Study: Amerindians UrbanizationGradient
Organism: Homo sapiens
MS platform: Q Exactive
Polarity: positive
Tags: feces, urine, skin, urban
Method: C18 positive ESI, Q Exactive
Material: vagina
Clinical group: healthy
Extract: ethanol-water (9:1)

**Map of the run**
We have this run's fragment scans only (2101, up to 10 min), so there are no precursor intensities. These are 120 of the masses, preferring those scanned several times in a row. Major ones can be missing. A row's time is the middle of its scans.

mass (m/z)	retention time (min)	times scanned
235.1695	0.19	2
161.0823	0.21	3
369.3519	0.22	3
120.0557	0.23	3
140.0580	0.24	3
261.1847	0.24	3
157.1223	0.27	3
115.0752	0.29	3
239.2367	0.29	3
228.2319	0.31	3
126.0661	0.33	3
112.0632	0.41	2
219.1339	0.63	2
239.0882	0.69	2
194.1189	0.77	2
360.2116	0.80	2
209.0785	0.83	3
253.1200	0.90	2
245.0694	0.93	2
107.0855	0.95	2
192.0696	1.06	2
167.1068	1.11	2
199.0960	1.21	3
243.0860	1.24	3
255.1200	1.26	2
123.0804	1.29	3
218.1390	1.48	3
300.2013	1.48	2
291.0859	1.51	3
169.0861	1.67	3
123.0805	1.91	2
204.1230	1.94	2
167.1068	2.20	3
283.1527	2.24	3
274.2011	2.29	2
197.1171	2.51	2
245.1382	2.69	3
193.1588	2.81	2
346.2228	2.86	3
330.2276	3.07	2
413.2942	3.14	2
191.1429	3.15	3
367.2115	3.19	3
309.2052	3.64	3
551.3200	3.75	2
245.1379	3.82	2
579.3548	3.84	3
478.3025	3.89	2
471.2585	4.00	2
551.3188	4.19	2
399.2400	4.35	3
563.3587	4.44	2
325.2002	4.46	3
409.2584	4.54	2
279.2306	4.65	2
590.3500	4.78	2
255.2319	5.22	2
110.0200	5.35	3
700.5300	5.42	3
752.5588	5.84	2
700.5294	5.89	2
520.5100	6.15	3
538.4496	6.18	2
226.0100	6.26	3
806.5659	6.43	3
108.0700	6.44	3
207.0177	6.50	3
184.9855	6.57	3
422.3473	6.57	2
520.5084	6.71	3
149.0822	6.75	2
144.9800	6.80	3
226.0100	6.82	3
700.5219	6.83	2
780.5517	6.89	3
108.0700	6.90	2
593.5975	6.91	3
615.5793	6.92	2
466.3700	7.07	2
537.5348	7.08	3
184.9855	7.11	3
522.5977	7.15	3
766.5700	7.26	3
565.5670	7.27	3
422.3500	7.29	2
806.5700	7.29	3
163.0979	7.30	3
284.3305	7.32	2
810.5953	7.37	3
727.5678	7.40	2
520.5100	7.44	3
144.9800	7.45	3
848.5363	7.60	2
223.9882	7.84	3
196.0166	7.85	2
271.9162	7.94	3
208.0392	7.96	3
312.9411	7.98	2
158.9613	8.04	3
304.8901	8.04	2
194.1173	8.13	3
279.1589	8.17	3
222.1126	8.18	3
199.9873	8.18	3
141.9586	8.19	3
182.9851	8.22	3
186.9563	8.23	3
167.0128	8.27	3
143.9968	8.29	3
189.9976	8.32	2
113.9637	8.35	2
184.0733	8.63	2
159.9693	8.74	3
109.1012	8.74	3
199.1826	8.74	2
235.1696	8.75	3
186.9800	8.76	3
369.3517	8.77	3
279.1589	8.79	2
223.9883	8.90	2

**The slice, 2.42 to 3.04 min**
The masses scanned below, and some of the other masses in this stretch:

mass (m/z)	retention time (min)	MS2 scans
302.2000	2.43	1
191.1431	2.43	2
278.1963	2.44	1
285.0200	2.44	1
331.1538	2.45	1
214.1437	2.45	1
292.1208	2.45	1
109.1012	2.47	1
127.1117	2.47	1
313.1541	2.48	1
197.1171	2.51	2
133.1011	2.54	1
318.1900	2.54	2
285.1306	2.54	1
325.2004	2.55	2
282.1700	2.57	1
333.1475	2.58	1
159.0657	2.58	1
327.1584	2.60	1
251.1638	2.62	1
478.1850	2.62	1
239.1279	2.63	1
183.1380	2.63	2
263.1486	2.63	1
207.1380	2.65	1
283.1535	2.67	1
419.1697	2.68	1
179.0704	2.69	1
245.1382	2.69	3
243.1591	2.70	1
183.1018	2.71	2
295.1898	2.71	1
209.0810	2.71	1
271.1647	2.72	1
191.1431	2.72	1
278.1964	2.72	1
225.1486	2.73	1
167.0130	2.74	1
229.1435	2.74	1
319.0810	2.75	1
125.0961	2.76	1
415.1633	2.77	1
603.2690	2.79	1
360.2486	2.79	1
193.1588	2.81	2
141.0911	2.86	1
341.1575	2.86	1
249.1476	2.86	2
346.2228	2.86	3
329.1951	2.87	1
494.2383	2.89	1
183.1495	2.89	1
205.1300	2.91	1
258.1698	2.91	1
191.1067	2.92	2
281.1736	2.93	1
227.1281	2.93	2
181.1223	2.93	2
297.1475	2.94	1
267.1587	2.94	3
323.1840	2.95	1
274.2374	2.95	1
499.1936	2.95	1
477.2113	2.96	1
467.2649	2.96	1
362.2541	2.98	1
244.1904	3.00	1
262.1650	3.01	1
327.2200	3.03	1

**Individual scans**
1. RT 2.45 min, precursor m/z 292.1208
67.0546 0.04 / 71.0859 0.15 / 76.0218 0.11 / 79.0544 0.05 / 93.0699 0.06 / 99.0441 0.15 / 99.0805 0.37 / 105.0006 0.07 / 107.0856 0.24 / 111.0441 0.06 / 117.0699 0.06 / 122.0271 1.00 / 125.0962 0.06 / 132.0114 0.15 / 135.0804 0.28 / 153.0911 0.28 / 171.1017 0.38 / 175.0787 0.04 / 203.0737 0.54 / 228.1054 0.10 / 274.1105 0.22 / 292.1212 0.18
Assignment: C12H22NO5S+; most likely C12H21NO5S as [M+H]+. No structure assigned.
Peak formulas, by exact mass:
- 292.1212 C12H22NO5S+ (precursor)
- 274.1105 C12H20NO4S+
- 228.1054 C11H18NO2S+
- 203.0737 C9H15O3S+
- 175.0787 C8H15O2S+
- 171.1017 C9H15O3+
- 153.0911 C9H13O2+
- 135.0804 C9H11O+
- 132.0114 C4H6NO2S+
- 122.0271 C3H8NO2S+
- 117.0699 C9H9+
- 111.0441 C6H7O2+
- 107.0856 C8H11+
- 105.0006 C3H5O2S+
- 99.0805 C6H11O+
- 99.0441 C5H7O2+
- 93.0699 C7H9+
- 79.0544 C6H7+
- 76.0218 C2H6NS+
- 71.0859 C5H11+
- 67.0546 C5H7+

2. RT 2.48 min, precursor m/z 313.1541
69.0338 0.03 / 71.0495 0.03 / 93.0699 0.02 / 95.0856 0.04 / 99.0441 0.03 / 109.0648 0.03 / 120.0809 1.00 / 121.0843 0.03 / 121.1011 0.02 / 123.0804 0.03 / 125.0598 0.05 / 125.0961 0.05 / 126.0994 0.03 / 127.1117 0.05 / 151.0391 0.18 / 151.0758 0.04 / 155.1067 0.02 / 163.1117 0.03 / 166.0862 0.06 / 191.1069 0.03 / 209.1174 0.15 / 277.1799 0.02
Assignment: Tentatively Phe-Phe, NC(Cc1ccccc1)C(=O)NC(Cc1ccccc1)C(=O)O or a related isomer (C18H20N2O3, [M+H]+). This scan alone may not settle the call.
Peak formulas, by exact mass:
- 209.1174 C12H17O3+
- 166.0862 C9H12NO2+
- 151.0391 C8H7O3+
- 127.1117 C8H15O+
- 125.0598 C7H9O2+
- 120.0809 C8H10N+

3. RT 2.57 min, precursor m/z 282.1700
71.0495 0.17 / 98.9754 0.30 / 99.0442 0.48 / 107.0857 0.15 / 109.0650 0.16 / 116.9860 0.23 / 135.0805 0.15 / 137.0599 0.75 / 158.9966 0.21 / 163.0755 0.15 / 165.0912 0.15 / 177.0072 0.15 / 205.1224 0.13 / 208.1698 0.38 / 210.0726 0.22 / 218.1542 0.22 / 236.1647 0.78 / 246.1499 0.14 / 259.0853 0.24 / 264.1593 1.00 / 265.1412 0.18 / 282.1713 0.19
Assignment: Composition C15H24NO4+; not identified further.
Peak formulas, by exact mass:
- 282.1713 C15H24NO4+ (precursor)
- 264.1593 C15H22NO3+
- 246.1499 C15H20NO2+
- 236.1647 C14H22NO2+
- 218.1542 C14H20NO+
- 208.1698 C13H22NO+
- 205.1224 C13H17O2+
- 165.0912 C10H13O2+
- 163.0755 C10H11O2+
- 137.0599 C8H9O2+
- 135.0805 C9H11O+
- 109.0650 C7H9O+
- 107.0857 C8H11+
- 99.0442 C5H7O2+
- 71.0495 C4H7O+

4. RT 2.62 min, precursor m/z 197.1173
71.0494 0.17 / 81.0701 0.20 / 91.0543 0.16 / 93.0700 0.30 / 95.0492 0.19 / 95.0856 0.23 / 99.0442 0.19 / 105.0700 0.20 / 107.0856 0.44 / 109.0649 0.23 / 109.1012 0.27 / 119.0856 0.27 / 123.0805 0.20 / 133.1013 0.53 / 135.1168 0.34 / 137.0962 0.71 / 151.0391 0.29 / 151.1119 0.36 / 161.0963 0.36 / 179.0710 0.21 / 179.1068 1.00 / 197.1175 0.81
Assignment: Formula C11H16O3, ion [M+H]+. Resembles Loliolide (O=C1C=C2C(C)(C)CC(O)CC2(C)O1) but not peak for peak; possibly an isomer.
Peak formulas, by exact mass:
- 197.1175 C11H17O3+ (precursor)
- 179.1068 C11H15O2+
- 161.0963 C11H13O+
- 151.1119 C10H15O+
- 137.0962 C9H13O+
- 135.1168 C10H15+
- 119.0856 C9H11+
- 109.1012 C8H13+
- 109.0649 C7H9O+
- 107.0856 C8H11+
- 105.0700 C8H9+
- 99.0442 C5H7O2+
- 95.0856 C7H11+
- 95.0492 C6H7O+
- 93.0700 C7H9+
- 91.0543 C7H7+
- 81.0701 C6H9+

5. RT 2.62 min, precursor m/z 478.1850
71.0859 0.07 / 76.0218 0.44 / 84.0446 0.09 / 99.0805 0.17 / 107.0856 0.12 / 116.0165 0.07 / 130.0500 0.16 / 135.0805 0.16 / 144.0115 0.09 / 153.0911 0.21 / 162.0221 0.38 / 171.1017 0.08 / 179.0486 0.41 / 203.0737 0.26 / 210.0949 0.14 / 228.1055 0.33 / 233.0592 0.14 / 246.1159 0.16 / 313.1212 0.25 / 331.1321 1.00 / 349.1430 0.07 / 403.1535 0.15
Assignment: C19H32N3O9S+; most likely C19H31N3O9S as [M+H]+. No structure assigned.
Peak formulas, by exact mass:
- 403.1535 C17H27N2O7S+
- 349.1430 C14H25N2O6S+
- 331.1321 C14H23N2O5S+
- 313.1212 C14H21N2O4S+
- 246.1159 C11H20NO3S+
- 228.1055 C11H18NO2S+
- 210.0949 C11H16NOS+
- 203.0737 C9H15O3S+
- 171.1017 C9H15O3+
- 162.0221 C5H8NO3S+
- 153.0911 C9H13O2+
- 144.0115 C5H6NO2S+
- 135.0805 C9H11O+
- 130.0500 C5H8NO3+
- 116.0165 C4H6NOS+
- 107.0856 C8H11+
- 99.0805 C6H11O+
- 84.0446 C4H6NO+
- 76.0218 C2H6NS+
- 71.0859 C5H11+
Possible structures for C19H31N3O9S [M+H]+ (probability):
- CCCCCC(=O)C(CC(=O)O)SCC(NC(=O)CCC(N)C(=O)O)C(=O)NCC(=O)O (in silico), p=5%
- NC(CCC(=O)NC(CSC1CC(=O)OC1CCCCCO)C(=O)NCC(=O)O)C(=O)O (in silico), p=4%
- CCCCCC(=O)CC(SCC(NC(=O)CCC(N)C(=O)O)C(=O)NCC(=O)O)C(=O)O (in silico), p=3%
- not listed, p=88%

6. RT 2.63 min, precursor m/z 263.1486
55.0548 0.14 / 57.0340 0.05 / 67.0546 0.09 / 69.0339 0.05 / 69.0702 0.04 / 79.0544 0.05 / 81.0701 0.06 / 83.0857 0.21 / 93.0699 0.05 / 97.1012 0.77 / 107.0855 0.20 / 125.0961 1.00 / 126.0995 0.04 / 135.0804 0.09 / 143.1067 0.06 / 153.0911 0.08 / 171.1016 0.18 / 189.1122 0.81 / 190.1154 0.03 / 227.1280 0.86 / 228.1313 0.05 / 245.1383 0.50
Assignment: Likely the lipid MG 9:1;O2 (C12H22O6, [M+H]+).
Peak formulas, by exact mass:
- 245.1383 C12H21O5+
- 227.1280 C12H19O4+
- 189.1122 C9H17O4+
- 171.1016 C9H15O3+
- 153.0911 C9H13O2+
- 143.1067 C8H15O2+
- 135.0804 C9H11O+
- 107.0855 C8H11+
- 97.1012 C7H13+
- 93.0699 C7H9+
- 83.0857 C6H11+
- 81.0701 C6H9+
- 79.0544 C6H7+
- 69.0339 C4H5O+
- 67.0546 C5H7+
- 57.0340 C3H5O+
- 55.0548 C4H7+

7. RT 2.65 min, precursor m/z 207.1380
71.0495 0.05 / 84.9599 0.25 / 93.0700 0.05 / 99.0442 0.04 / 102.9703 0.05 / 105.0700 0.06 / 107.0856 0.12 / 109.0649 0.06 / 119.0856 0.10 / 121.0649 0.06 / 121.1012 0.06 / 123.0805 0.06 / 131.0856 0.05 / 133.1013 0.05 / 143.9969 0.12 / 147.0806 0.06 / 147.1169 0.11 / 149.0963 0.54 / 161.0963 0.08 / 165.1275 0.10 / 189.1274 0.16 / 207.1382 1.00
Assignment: Composition C13H19O2+; not identified further.
Peak formulas, by exact mass:
- 207.1382 C13H19O2+ (precursor)
- 189.1274 C13H17O+
- 165.1275 C11H17O+
- 161.0963 C11H13O+
- 149.0963 C10H13O+
- 147.1169 C11H15+
- 147.0806 C10H11O+
- 131.0856 C10H11+
- 121.0649 C8H9O+
- 119.0856 C9H11+
- 109.0649 C7H9O+
- 107.0856 C8H11+
- 105.0700 C8H9+
- 99.0442 C5H7O2+
- 93.0700 C7H9+
- 71.0495 C4H7O+

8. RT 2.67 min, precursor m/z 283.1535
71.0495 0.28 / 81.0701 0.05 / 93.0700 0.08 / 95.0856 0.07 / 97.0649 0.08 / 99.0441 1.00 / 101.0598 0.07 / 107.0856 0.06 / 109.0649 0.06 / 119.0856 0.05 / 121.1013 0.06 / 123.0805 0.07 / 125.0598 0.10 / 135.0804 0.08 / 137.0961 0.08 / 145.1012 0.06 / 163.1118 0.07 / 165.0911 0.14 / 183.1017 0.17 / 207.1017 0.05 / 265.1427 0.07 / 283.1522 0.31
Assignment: Composition C15H23O5+; not identified further.
Peak formulas, by exact mass:
- 283.1522 C15H23O5+ (precursor)
- 265.1427 C15H21O4+
- 207.1017 C12H15O3+
- 183.1017 C10H15O3+
- 165.0911 C10H13O2+
- 163.1118 C11H15O+
- 145.1012 C11H13+
- 137.0961 C9H13O+
- 135.0804 C9H11O+
- 125.0598 C7H9O2+
- 119.0856 C9H11+
- 109.0649 C7H9O+
- 107.0856 C8H11+
- 101.0598 C5H9O2+
- 99.0441 C5H7O2+
- 97.0649 C6H9O+
- 95.0856 C7H11+
- 93.0700 C7H9+
- 81.0701 C6H9+
- 71.0495 C4H7O+

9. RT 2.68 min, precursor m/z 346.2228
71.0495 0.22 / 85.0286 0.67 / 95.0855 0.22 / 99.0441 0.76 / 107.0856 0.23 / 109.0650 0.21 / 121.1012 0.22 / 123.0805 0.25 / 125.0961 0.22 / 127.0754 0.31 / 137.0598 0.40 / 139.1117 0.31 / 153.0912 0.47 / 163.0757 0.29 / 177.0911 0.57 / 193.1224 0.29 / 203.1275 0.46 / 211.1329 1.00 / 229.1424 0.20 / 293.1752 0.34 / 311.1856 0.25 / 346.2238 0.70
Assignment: acylcarnitine; CAR 10:1;O2; C17H31NO6; [M+H]+.
Peak formulas, by exact mass:
- 346.2238 C17H32NO6+ (precursor)
- 311.1856 C17H27O5+
- 293.1752 C17H25O4+
- 229.1424 C12H21O4+
- 211.1329 C12H19O3+
- 203.1275 C10H19O4+
- 177.0911 C11H13O2+
- 163.0757 C10H11O2+
- 153.0912 C9H13O2+
- 139.1117 C9H15O+
- 137.0598 C8H9O2+
- 127.0754 C7H11O2+
- 109.0650 C7H9O+
- 107.0856 C8H11+
- 99.0441 C5H7O2+
- 95.0855 C7H11+
- 85.0286 C4H5O2+
- 71.0495 C4H7O+

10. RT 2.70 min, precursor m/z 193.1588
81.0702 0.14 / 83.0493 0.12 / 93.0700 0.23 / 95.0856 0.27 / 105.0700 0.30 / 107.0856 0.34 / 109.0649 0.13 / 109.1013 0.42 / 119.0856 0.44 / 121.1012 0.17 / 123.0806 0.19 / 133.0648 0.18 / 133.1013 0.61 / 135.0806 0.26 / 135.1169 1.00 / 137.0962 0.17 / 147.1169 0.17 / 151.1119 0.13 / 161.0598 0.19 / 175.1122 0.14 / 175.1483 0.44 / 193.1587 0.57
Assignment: Composition C13H21O+; not identified further.
Peak formulas, by exact mass:
- 193.1587 C13H21O+ (precursor)
- 175.1483 C13H19+
- 151.1119 C10H15O+
- 147.1169 C11H15+
- 137.0962 C9H13O+
- 135.1169 C10H15+
- 135.0806 C9H11O+
- 119.0856 C9H11+
- 109.1013 C8H13+
- 109.0649 C7H9O+
- 107.0856 C8H11+
- 105.0700 C8H9+
- 95.0856 C7H11+
- 93.0700 C7H9+
- 83.0493 C5H7O+
- 81.0702 C6H9+

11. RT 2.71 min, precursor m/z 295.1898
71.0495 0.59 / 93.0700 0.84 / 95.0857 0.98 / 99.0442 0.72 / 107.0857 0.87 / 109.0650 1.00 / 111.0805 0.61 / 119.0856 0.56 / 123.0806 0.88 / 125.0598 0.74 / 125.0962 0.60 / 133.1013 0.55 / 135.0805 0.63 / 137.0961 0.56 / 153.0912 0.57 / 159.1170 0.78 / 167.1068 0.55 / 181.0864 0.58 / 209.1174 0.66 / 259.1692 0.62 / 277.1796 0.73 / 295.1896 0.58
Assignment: C17H27O4+; most likely C17H26O4 as [M+H]+. No structure assigned.
Peak formulas, by exact mass:
- 295.1896 C17H27O4+ (precursor)
- 277.1796 C17H25O3+
- 259.1692 C17H23O2+
- 209.1174 C12H17O3+
- 181.0864 C10H13O3+
- 167.1068 C10H15O2+
- 159.1170 C12H15+
- 153.0912 C9H13O2+
- 137.0961 C9H13O+
- 135.0805 C9H11O+
- 125.0598 C7H9O2+
- 119.0856 C9H11+
- 111.0805 C7H11O+
- 109.0650 C7H9O+
- 107.0857 C8H11+
- 99.0442 C5H7O2+
- 95.0857 C7H11+
- 93.0700 C7H9+
- 71.0495 C4H7O+

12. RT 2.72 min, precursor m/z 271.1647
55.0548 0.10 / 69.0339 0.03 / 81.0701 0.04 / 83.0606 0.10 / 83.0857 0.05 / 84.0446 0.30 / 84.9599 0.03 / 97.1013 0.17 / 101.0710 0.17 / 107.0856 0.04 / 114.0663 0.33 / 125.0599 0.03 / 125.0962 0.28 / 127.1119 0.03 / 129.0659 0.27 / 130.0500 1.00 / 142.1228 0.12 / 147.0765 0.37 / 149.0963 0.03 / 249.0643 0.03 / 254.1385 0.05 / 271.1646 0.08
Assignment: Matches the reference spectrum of FA 8:1 amide of glutamine: C13H22N2O4, ion [M+H]+.
Peak formulas, by exact mass:
- 271.1646 C13H23N2O4+ (precursor)
- 254.1385 C13H20NO4+
- 147.0765 C5H11N2O3+
- 142.1228 C8H16NO+
- 130.0500 C5H8NO3+
- 129.0659 C5H9N2O2+
- 107.0856 C8H11+
- 101.0710 C4H9N2O+
- 97.1013 C7H13+
- 84.0446 C4H6NO+
- 83.0857 C6H11+
- 83.0606 C4H7N2+
- 81.0701 C6H9+
- 69.0339 C4H5O+
- 55.0548 C4H7+

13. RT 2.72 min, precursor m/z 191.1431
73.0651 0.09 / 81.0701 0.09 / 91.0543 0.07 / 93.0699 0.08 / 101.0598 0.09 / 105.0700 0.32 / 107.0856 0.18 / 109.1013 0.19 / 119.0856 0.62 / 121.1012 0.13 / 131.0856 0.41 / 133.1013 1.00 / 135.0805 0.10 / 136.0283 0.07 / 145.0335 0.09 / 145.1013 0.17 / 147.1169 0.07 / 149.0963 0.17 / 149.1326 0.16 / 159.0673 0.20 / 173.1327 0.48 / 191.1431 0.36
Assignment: Composition C13H19O+; not identified further.
Peak formulas, by exact mass:
- 191.1431 C13H19O+ (precursor)
- 173.1327 C13H17+
- 149.1326 C11H17+
- 149.0963 C10H13O+
- 147.1169 C11H15+
- 145.1013 C11H13+
- 135.0805 C9H11O+
- 131.0856 C10H11+
- 119.0856 C9H11+
- 109.1013 C8H13+
- 107.0856 C8H11+
- 105.0700 C8H9+
- 93.0699 C7H9+
- 91.0543 C7H7+
- 81.0701 C6H9+
- 73.0651 C4H9O+

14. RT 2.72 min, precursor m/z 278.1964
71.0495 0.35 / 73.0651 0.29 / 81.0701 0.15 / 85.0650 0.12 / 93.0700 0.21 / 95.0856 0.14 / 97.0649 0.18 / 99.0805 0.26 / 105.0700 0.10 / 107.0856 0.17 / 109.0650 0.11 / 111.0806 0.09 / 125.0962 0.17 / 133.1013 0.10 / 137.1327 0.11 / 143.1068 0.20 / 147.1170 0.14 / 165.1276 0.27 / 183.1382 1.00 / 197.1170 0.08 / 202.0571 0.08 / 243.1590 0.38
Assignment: C13H28NO5+; most likely C13H24O5 as [M+NH4]+. No structure assigned.
Peak formulas, by exact mass:
- 243.1590 C13H23O4+
- 197.1170 C11H17O3+
- 183.1382 C11H19O2+
- 165.1276 C11H17O+
- 147.1170 C11H15+
- 143.1068 C8H15O2+
- 137.1327 C10H17+
- 111.0806 C7H11O+
- 109.0650 C7H9O+
- 107.0856 C8H11+
- 105.0700 C8H9+
- 99.0805 C6H11O+
- 97.0649 C6H9O+
- 95.0856 C7H11+
- 93.0700 C7H9+
- 85.0650 C5H9O+
- 81.0701 C6H9+
- 73.0651 C4H9O+
- 71.0495 C4H7O+

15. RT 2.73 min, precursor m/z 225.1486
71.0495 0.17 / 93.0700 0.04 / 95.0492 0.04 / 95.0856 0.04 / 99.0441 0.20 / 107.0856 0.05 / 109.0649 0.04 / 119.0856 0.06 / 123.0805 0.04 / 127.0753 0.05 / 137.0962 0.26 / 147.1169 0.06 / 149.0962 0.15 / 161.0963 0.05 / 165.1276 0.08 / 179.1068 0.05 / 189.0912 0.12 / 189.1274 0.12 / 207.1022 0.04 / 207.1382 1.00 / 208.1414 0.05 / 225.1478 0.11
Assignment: C13H21O3+; most likely C13H20O3 as [M+H]+. No structure assigned.
Peak formulas, by exact mass:
- 225.1478 C13H21O3+ (precursor)
- 207.1382 C13H19O2+
- 189.1274 C13H17O+
- 179.1068 C11H15O2+
- 165.1276 C11H17O+
- 161.0963 C11H13O+
- 149.0962 C10H13O+
- 147.1169 C11H15+
- 137.0962 C9H13O+
- 127.0753 C7H11O2+
- 119.0856 C9H11+
- 109.0649 C7H9O+
- 107.0856 C8H11+
- 99.0441 C5H7O2+
- 95.0856 C7H11+
- 95.0492 C6H7O+
- 93.0700 C7H9+
- 71.0495 C4H7O+

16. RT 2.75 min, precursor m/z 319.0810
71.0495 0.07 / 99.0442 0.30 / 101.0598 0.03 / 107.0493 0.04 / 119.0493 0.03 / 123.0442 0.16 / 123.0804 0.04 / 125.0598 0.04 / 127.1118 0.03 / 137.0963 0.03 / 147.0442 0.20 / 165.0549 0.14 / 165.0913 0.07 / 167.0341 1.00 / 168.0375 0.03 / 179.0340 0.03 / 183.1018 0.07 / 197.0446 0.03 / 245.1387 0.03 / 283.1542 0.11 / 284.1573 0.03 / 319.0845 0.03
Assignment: C16H15O7+; most likely C16H14O7 as [M+H]+. No structure assigned. Likely class: Flavonoids.
Peak formulas, by exact mass:
- 319.0845 C16H15O7+ (precursor)
- 167.0341 C8H7O4+
- 165.0549 C9H9O3+
- 147.0442 C9H7O2+
- 123.0442 C7H7O2+
- 99.0442 C5H7O2+
- 71.0495 C4H7O+
Possible structures for C16H14O7 [M+H]+ (probability):
- O=Cc1c(O)cc(O)c2c1OC(c1ccc(O)c(O)c1)C(O)C2, p=9%
- O=Cc1c(O)cc2c(c1O)CC(O)C(c1ccc(O)c(O)c1)O2, p=8%
- not listed, p=83%

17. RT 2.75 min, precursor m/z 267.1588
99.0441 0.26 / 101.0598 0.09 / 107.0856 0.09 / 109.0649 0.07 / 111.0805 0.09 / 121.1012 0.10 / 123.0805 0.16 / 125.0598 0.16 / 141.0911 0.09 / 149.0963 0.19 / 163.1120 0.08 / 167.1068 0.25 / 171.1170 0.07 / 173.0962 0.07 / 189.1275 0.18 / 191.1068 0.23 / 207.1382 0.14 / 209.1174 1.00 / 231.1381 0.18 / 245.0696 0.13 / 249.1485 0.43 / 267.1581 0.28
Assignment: Composition C15H23O4+; not identified further.
Peak formulas, by exact mass:
- 267.1581 C15H23O4+ (precursor)
- 249.1485 C15H21O3+
- 231.1381 C15H19O2+
- 209.1174 C12H17O3+
- 207.1382 C13H19O2+
- 191.1068 C12H15O2+
- 189.1275 C13H17O+
- 173.0962 C12H13O+
- 171.1170 C13H15+
- 167.1068 C10H15O2+
- 163.1120 C11H15O+
- 149.0963 C10H13O+
- 141.0911 C8H13O2+
- 125.0598 C7H9O2+
- 111.0805 C7H11O+
- 109.0649 C7H9O+
- 107.0856 C8H11+
- 101.0598 C5H9O2+
- 99.0441 C5H7O2+

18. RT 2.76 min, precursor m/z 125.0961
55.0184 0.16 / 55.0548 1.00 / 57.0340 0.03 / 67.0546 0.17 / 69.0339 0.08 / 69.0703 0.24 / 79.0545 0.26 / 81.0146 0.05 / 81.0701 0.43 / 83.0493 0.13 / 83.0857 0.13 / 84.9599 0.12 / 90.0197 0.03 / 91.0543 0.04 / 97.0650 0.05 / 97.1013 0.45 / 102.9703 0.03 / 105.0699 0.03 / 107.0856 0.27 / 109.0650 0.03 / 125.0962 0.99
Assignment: Composition C8H13O+; not identified further.
Peak formulas, by exact mass:
- 107.0856 C8H11+
- 97.1013 C7H13+
- 97.0650 C6H9O+
- 83.0857 C6H11+
- 83.0493 C5H7O+
- 81.0701 C6H9+
- 79.0545 C6H7+
- 69.0703 C5H9+
- 69.0339 C4H5O+
- 67.0546 C5H7+
- 55.0548 C4H7+
- 55.0184 C3H3O+

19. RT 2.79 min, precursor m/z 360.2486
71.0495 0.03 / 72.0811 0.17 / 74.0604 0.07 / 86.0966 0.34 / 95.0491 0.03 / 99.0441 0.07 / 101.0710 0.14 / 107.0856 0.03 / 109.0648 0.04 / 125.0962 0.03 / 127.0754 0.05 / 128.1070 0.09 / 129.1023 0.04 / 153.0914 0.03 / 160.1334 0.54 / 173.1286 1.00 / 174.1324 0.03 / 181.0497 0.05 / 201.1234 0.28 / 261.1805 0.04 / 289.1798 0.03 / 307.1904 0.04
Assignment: C17H34N3O5+; most likely C17H33N3O5 as [M+H]+. No structure assigned.
Peak formulas, by exact mass:
- 261.1805 C12H25N2O4+
- 201.1234 C9H17N2O3+
- 181.0497 C9H9O4+
- 173.1286 C8H17N2O2+
- 160.1334 C8H18NO2+
- 129.1023 C6H13N2O+
- 128.1070 C7H14NO+
- 127.0754 C7H11O2+
- 101.0710 C4H9N2O+
- 99.0441 C5H7O2+
- 86.0966 C5H12N+
- 74.0604 C3H8NO+
- 72.0811 C4H10N+

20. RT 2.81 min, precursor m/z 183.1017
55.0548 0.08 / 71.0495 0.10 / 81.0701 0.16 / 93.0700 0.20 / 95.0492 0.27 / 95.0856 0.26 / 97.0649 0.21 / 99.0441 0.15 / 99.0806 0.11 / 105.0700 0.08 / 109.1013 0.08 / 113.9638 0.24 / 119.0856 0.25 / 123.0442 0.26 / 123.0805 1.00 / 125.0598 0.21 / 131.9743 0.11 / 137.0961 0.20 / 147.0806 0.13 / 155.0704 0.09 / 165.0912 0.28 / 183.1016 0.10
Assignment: Composition C10H15O3+; not identified further.
Peak formulas, by exact mass:
- 183.1016 C10H15O3+ (precursor)
- 165.0912 C10H13O2+
- 155.0704 C8H11O3+
- 147.0806 C10H11O+
- 137.0961 C9H13O+
- 125.0598 C7H9O2+
- 123.0442 C7H7O2+
- 119.0856 C9H11+
- 109.1013 C8H13+
- 105.0700 C8H9+
- 99.0806 C6H11O+
- 99.0441 C5H7O2+
- 97.0649 C6H9O+
- 95.0856 C7H11+
- 95.0492 C6H7O+
- 93.0700 C7H9+
- 81.0701 C6H9+
- 71.0495 C4H7O+
- 55.0548 C4H7+

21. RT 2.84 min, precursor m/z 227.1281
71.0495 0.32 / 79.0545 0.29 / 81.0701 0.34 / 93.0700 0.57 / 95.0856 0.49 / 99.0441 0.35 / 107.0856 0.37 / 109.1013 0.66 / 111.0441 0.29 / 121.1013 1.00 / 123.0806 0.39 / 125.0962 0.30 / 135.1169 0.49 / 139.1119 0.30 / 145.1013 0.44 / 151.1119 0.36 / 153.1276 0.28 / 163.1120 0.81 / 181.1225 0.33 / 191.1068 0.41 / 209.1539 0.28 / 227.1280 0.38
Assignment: Composition C12H19O4+; not identified further.
Peak formulas, by exact mass:
- 227.1280 C12H19O4+ (precursor)
- 191.1068 C12H15O2+
- 181.1225 C11H17O2+
- 163.1120 C11H15O+
- 153.1276 C10H17O+
- 151.1119 C10H15O+
- 145.1013 C11H13+
- 139.1119 C9H15O+
- 135.1169 C10H15+
- 111.0441 C6H7O2+
- 109.1013 C8H13+
- 107.0856 C8H11+
- 99.0441 C5H7O2+
- 95.0856 C7H11+
- 93.0700 C7H9+
- 81.0701 C6H9+
- 79.0545 C6H7+
- 71.0495 C4H7O+

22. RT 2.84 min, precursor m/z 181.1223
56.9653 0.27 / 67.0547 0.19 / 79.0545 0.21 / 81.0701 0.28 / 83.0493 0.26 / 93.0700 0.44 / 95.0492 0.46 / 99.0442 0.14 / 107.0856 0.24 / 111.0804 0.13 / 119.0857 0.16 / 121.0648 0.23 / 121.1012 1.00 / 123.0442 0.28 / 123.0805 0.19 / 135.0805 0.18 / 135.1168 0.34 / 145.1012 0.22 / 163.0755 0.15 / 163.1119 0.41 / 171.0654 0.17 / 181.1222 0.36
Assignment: Composition C11H17O2+; not identified further.
Peak formulas, by exact mass:
- 181.1222 C11H17O2+ (precursor)
- 163.1119 C11H15O+
- 145.1012 C11H13+
- 135.1168 C10H15+
- 135.0805 C9H11O+
- 123.0442 C7H7O2+
- 121.0648 C8H9O+
- 119.0857 C9H11+
- 111.0804 C7H11O+
- 107.0856 C8H11+
- 99.0442 C5H7O2+
- 95.0492 C6H7O+
- 93.0700 C7H9+
- 83.0493 C5H7O+
- 81.0701 C6H9+
- 79.0545 C6H7+
- 67.0547 C5H7+

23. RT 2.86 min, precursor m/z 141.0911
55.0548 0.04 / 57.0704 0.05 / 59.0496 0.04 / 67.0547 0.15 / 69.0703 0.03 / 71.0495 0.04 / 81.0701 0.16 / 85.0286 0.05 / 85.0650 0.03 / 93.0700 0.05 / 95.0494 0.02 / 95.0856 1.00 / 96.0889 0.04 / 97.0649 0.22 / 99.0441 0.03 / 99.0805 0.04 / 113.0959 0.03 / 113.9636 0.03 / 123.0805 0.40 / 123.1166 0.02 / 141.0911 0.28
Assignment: Composition C8H13O2+; not identified further.
Peak formulas, by exact mass:
- 141.0911 C8H13O2+ (precursor)
- 97.0649 C6H9O+
- 95.0856 C7H11+
- 93.0700 C7H9+
- 85.0286 C4H5O2+
- 81.0701 C6H9+
- 67.0547 C5H7+
- 59.0496 C3H7O+
- 57.0704 C4H9+

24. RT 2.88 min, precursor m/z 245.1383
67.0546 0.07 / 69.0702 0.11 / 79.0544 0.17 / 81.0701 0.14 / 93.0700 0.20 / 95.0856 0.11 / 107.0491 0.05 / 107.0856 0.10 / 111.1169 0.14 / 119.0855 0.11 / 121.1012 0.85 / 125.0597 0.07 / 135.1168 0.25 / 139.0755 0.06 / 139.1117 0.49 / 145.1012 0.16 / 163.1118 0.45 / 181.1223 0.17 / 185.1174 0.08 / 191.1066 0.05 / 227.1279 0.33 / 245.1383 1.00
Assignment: This mass peaks at the same time as that of scan 6, and the two masses fit one molecule, C12H22O6, as [M+H]+ there and [M+H-H2O]+ here. The ion is then C12H21O5+.
Peak formulas, by exact mass:
- 245.1383 C12H21O5+ (precursor)
- 227.1279 C12H19O4+
- 191.1066 C12H15O2+
- 185.1174 C10H17O3+
- 181.1223 C11H17O2+
- 163.1118 C11H15O+
- 145.1012 C11H13+
- 139.1117 C9H15O+
- 139.0755 C8H11O2+
- 135.1168 C10H15+
- 125.0597 C7H9O2+
- 119.0855 C9H11+
- 111.1169 C8H15+
- 107.0856 C8H11+
- 107.0491 C7H7O+
- 95.0856 C7H11+
- 93.0700 C7H9+
- 81.0701 C6H9+
- 79.0544 C6H7+
- 69.0702 C5H9+
- 67.0546 C5H7+
Possible structures for C12H20O5 [M+H]+ (probability):
- Pandangolide 1a, CC1CCCCCC(O)C(=O)C(O)CC(=O)O1, p=9%
- 6-[5-(carboxymethyl)oxolan-2-yl]hexanoic acid, O=C(O)CCCCCC1CCC(CC(=O)O)O1, p=5%
- O=C(O)CCCCCCCC1OC(=O)CC1O, p=3%
- not listed, p=83%

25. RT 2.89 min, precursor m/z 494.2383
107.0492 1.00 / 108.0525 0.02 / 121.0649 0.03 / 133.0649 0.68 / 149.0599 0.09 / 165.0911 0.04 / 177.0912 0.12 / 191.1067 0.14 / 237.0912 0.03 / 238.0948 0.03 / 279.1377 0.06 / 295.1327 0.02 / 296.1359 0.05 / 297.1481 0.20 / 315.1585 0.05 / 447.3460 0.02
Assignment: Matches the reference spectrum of 1,7-bis(4-hydroxyphenyl)-5-[(2R,3R,4S,5S,6R)-3,4,5-trihydroxy-6-(hydroxymethyl)oxan-2-yl]oxyheptan-3-one. Formula C25H32O9, ion [M+NH4]+, structure O=C(CCc1ccc(O)cc1)CC(CCc1ccc(O)cc1)OC1OC(CO)C(O)C(O)C1O. Stereochemistry is not determined.
Peak formulas, by exact mass:
- 315.1585 C19H23O4+
- 297.1481 C19H21O3+
- 191.1067 C12H15O2+
- 177.0912 C11H13O2+
- 165.0911 C10H13O2+
- 149.0599 C9H9O2+
- 133.0649 C9H9O+
- 121.0649 C8H9O+
- 107.0492 C7H7O+

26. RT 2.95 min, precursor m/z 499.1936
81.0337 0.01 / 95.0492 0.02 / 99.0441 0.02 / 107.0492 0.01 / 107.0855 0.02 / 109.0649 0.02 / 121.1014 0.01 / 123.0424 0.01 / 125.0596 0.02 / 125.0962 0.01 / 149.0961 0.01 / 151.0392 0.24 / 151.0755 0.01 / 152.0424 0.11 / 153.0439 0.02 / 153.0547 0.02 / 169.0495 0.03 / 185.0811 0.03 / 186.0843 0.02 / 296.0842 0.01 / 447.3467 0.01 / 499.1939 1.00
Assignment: Appears at about the same time as scan 25, and together they fit one molecule, C25H32O9, as [M+NH4]+ there and [M+Na]+ here. So this ion is probably C25H32NaO9+.
Peak formulas, by exact mass:
- 499.1939 C25H32NaO9+ (precursor)
- 185.0811 C9H13O4+
- 169.0495 C8H9O4+
- 153.0547 C8H9O3+
- 151.0755 C9H11O2+
- 151.0392 C8H7O3+
- 125.0596 C7H9O2+
- 109.0649 C7H9O+
- 107.0855 C8H11+
- 107.0492 C7H7O+
- 99.0441 C5H7O2+
- 95.0492 C6H7O+
- 81.0337 C5H5O+

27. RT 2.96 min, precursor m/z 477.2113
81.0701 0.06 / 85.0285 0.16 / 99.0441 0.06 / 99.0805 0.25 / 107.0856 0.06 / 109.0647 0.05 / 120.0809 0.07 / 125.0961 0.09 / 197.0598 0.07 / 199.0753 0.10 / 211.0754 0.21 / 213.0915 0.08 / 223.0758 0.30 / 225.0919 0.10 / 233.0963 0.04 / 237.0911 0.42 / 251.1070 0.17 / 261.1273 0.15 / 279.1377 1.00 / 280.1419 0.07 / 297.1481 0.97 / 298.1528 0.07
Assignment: C25H33O9+; most likely C25H32O9 as [M+H]+. No structure assigned.
Peak formulas, by exact mass:
- 297.1481 C19H21O3+
- 279.1377 C19H19O2+
- 261.1273 C19H17O+
- 251.1070 C17H15O2+
- 237.0911 C16H13O2+
- 233.0963 C17H13O+
- 225.0919 C15H13O2+
- 223.0758 C15H11O2+
- 213.0915 C14H13O2+
- 211.0754 C14H11O2+
- 199.0753 C13H11O2+
- 197.0598 C13H9O2+
- 109.0647 C7H9O+
- 107.0856 C8H11+
- 99.0805 C6H11O+
- 99.0441 C5H7O2+
- 85.0285 C4H5O2+
- 81.0701 C6H9+

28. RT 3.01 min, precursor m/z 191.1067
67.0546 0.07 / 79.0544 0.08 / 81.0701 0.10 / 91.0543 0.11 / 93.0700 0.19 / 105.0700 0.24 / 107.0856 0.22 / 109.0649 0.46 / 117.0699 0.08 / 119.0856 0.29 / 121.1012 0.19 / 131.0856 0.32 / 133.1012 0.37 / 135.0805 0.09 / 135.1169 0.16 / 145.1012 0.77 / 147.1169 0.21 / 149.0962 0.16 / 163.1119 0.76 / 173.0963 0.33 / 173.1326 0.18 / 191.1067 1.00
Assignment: Composition C12H15O2+; not identified further.
Peak formulas, by exact mass:
- 191.1067 C12H15O2+ (precursor)
- 173.0963 C12H13O+
- 163.1119 C11H15O+
- 149.0962 C10H13O+
- 147.1169 C11H15+
- 145.1012 C11H13+
- 135.1169 C10H15+
- 135.0805 C9H11O+
- 131.0856 C10H11+
- 119.0856 C9H11+
- 117.0699 C9H9+
- 109.0649 C7H9O+
- 107.0856 C8H11+
- 105.0700 C8H9+
- 93.0700 C7H9+
- 91.0543 C7H7+
- 81.0701 C6H9+
- 79.0544 C6H7+
- 67.0546 C5H7+

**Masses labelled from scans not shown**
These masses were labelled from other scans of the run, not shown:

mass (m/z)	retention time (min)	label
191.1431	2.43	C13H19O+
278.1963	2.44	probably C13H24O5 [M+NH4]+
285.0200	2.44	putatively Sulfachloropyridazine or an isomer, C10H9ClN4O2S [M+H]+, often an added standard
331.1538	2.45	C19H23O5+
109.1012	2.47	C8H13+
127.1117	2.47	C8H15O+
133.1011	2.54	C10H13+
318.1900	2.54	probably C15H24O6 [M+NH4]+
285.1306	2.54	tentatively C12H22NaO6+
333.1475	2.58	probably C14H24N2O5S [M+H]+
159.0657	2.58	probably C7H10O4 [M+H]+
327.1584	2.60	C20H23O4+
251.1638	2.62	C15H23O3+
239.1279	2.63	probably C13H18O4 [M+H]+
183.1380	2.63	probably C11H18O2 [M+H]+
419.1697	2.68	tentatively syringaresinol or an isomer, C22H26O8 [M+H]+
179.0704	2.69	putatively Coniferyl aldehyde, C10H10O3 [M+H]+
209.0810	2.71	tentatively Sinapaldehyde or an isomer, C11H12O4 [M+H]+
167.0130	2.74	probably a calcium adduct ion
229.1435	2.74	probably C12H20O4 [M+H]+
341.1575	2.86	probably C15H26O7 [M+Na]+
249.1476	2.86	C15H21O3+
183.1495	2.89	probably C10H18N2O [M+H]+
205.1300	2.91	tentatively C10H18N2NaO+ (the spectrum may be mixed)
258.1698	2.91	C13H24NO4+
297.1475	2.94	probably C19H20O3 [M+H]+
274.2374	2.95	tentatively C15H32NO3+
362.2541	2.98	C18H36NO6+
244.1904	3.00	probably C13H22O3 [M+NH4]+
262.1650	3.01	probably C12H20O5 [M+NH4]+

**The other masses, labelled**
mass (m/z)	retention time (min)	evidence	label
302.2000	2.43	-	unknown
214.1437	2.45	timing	probably [M+NH4]+ of the molecule that gives 197.1171 (tentatively Loliolide or an isomer)
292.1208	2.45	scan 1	probably C12H21NO5S [M+H]+
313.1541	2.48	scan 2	tentatively Phe-Phe or an isomer, C18H20N2O3 [M+H]+
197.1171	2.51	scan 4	tentatively Loliolide or an isomer, C11H16O3 [M+H]+
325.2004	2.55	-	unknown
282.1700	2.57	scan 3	C15H24NO4+
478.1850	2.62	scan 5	probably C19H31N3O9S [M+H]+
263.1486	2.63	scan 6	likely MG 9:1;O2, C12H22O6 [M+H]+
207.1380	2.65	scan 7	C13H19O2+
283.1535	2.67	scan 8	C15H23O5+
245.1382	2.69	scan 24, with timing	probably [M+H-H2O]+ of the molecule that gives 263.1486 (likely MG 9:1;O2)
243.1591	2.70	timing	probably [M+H-H2O]+ of the molecule that gives 278.1964 (C13H24O5)
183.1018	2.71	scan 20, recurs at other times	C10H15O3+ (perhaps background, or a peak's tail)
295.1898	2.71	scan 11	probably C17H26O4 [M+H]+
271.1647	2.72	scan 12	putatively FA 8:1 amide of glutamine, C13H22N2O4 [M+H]+
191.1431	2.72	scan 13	C13H19O+
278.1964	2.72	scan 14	probably C13H24O5 [M+NH4]+
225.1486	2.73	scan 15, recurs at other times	probably C13H20O3 [M+H]+ (perhaps background, or a peak's tail)
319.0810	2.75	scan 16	probably C16H14O7 [M+H]+
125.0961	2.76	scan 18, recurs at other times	C8H13O+ (perhaps background, or a peak's tail)
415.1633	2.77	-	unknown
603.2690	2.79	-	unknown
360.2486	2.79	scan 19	probably C17H33N3O5 [M+H]+
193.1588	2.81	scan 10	C13H21O+
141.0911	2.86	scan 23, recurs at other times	C8H13O2+ (perhaps background, or a peak's tail)
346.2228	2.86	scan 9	CAR 10:1;O2, C17H31NO6 [M+H]+
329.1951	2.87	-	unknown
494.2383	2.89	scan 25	putatively 1,7-bis(4-hydroxyphenyl)-5-[(2R,3R,4S,5S,6R)-3,4,5-trihydroxy-6-(hydroxymethyl)oxan-2-yl]oxyheptan-3-one or an isomer, C25H32O9 [M+NH4]+
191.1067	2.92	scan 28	C12H15O2+
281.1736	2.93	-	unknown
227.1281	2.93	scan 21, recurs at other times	C12H19O4+ (perhaps background, or a peak's tail)
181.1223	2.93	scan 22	C11H17O2+
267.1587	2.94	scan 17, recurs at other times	C15H23O4+ (perhaps background, or a peak's tail)
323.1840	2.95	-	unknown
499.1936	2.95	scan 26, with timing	probably [M+Na]+ of the molecule that gives 494.2383 (C25H32O9)
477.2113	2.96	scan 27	probably C25H32O9 [M+H]+
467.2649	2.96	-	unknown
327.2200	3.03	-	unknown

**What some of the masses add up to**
- At 2.51 min, 2 masses probably come from one molecule, tentatively Loliolide or an isomer (C11H16O3): 197.1171 [M+H]+ and 214.1437 [M+NH4]+.
- At 2.63 min, 2 masses probably come from one molecule, likely MG 9:1;O2 (C12H22O6): 263.1486 [M+H]+ and 245.1382 [M+H-H2O]+.
- At 2.72 min, 2 masses probably come from one molecule, C13H24O5: 278.1964 [M+NH4]+ and 243.1591 [M+H-H2O]+.
- At 2.89 min, 2 masses probably come from one molecule, putatively 1,7-bis(4-hydroxyphenyl)-5-[(2R,3R,4S,5S,6R)-3,4,5-trihydroxy-6-(hydroxymethyl)oxan-2-yl]oxyheptan-3-one or an isomer (C25H32O9): 494.2383 [M+NH4]+ and 499.1936 [M+Na]+.